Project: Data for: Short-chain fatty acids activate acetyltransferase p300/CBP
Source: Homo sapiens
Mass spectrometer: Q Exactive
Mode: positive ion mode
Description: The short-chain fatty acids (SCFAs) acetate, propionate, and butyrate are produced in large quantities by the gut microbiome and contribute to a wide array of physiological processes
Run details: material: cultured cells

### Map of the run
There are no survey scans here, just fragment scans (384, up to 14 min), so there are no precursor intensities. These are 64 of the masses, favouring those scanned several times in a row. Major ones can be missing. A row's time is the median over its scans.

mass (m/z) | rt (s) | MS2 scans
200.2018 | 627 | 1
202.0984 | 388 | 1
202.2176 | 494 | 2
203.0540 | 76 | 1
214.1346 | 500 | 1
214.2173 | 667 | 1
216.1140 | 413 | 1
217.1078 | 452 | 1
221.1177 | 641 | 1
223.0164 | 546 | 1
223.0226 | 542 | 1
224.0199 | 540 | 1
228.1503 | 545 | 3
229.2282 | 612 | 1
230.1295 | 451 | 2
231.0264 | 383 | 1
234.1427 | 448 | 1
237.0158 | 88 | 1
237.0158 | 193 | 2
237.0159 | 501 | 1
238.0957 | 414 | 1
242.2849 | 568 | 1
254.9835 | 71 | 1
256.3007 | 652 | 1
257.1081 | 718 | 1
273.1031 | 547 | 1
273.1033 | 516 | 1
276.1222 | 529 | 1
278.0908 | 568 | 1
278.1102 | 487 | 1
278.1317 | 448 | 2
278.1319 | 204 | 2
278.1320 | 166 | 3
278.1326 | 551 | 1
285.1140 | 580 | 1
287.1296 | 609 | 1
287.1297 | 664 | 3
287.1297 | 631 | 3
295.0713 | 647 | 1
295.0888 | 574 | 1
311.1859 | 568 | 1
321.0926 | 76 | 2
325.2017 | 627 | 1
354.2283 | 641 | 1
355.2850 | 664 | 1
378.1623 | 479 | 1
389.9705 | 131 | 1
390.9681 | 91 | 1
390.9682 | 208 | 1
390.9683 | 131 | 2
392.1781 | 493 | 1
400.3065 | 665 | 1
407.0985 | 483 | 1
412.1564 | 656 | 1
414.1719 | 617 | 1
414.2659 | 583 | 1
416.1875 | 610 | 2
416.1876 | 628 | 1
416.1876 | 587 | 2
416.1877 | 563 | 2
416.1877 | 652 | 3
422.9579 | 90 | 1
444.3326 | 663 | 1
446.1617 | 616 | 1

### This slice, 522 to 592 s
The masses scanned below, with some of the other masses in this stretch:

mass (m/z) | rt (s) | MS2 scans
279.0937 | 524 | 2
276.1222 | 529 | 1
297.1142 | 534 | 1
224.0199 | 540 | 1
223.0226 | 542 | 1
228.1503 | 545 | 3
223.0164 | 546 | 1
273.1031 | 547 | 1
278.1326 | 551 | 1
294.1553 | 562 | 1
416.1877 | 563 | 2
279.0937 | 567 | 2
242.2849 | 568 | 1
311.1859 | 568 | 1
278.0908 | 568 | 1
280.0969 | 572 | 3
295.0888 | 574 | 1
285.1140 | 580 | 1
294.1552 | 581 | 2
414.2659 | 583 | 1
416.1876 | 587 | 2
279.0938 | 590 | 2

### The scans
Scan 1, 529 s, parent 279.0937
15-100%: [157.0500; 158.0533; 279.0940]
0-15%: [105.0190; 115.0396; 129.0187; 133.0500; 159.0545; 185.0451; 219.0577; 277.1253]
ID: Best ion formula, uncertain: C18H16OP+.

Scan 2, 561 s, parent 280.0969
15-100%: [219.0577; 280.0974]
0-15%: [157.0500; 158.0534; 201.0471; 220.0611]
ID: Best ion formula, uncertain: C18H16OP+. The selected precursor is its M+1 isotope peak.

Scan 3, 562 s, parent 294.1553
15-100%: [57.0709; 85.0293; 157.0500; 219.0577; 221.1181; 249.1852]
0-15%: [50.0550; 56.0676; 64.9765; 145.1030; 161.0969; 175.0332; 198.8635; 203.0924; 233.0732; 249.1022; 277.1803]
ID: [M+NH4]+ of C12H20O7, probably Triethyl citrate, CCOC(=O)CC(O)(CC(=O)OCC)C(=O)OCC.
Peak assignments: m/z 57.0709 C4H9+; m/z 85.0293 C4H5O2+; m/z 203.0924 C9H15O5+ loss of C3H9NO2
Structure candidates for C12H20O7 [M+NH4]+, most likely first: Triethyl citrate, CCOC(=O)CC(O)(CC(=O)OCC)C(=O)OCC: 70%; other: 30%

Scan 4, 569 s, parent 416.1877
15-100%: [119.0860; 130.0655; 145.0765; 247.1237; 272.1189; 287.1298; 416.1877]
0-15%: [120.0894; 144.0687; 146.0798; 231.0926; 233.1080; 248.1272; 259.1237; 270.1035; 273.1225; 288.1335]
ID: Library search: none. No confident formula. Low-mass fragments fit 145.0765 C9H9N2+, 130.0655 C9H8N+, 119.0860 C9H11+. Commonly read as 130.0655 (indole methylene), though other structures fit.

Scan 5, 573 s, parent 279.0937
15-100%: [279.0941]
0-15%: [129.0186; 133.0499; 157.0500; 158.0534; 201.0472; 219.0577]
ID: Best ion formula, uncertain: C18H16OP+.

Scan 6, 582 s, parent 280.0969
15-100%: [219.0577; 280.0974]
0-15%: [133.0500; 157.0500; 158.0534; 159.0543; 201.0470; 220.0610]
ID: Best ion formula, uncertain: C18H16OP+. The selected precursor is its M+1 isotope peak.

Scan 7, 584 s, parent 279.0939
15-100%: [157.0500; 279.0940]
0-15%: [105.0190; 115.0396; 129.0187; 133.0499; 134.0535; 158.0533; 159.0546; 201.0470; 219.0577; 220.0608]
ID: Best ion formula, uncertain: C18H16OP+.

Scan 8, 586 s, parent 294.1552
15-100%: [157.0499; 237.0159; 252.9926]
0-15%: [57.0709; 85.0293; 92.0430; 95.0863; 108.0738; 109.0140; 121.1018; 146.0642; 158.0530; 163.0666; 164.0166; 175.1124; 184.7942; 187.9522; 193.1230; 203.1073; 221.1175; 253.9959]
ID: [M+NH4]+ of C12H20O7; a weak lead is Triethyl citrate, CCOC(=O)CC(O)(CC(=O)OCC)C(=O)OCC or something close to it.
Peak assignments: m/z 57.0709 C4H9+; m/z 85.0293 C4H5O2+; m/z 121.1018 C9H13+
Structure candidates for C12H20O7 [M+NH4]+, most likely first: Triethyl citrate, CCOC(=O)CC(O)(CC(=O)OCC)C(=O)OCC: 46%; other: 54%

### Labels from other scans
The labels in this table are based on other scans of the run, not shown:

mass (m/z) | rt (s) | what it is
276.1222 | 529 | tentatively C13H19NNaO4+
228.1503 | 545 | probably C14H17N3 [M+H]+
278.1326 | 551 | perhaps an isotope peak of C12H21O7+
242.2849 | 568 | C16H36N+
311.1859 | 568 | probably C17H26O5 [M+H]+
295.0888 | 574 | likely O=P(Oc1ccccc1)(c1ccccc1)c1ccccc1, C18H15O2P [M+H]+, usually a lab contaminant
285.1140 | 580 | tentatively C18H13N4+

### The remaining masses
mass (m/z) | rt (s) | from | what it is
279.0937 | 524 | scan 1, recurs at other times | tentatively C18H16OP+ (perhaps background, or a peak's tail)
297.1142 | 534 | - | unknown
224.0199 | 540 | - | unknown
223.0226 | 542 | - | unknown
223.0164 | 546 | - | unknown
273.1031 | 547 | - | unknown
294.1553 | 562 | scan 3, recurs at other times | likely Triethyl citrate, C12H20O7 [M+NH4]+, usually a lab contaminant (perhaps background, or a peak's tail)
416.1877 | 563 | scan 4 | unknown
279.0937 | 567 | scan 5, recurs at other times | tentatively C18H16OP+ (perhaps background, or a peak's tail)
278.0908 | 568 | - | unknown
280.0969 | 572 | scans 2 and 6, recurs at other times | perhaps an isotope peak of C18H16OP+ (perhaps background, or a peak's tail)
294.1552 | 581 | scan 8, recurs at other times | tentatively Triethyl citrate or an isomer, C12H20O7 [M+NH4]+, usually a lab contaminant (perhaps background, or a peak's tail)
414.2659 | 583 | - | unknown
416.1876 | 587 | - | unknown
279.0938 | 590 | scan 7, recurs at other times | tentatively C18H16OP+ (perhaps background, or a peak's tail)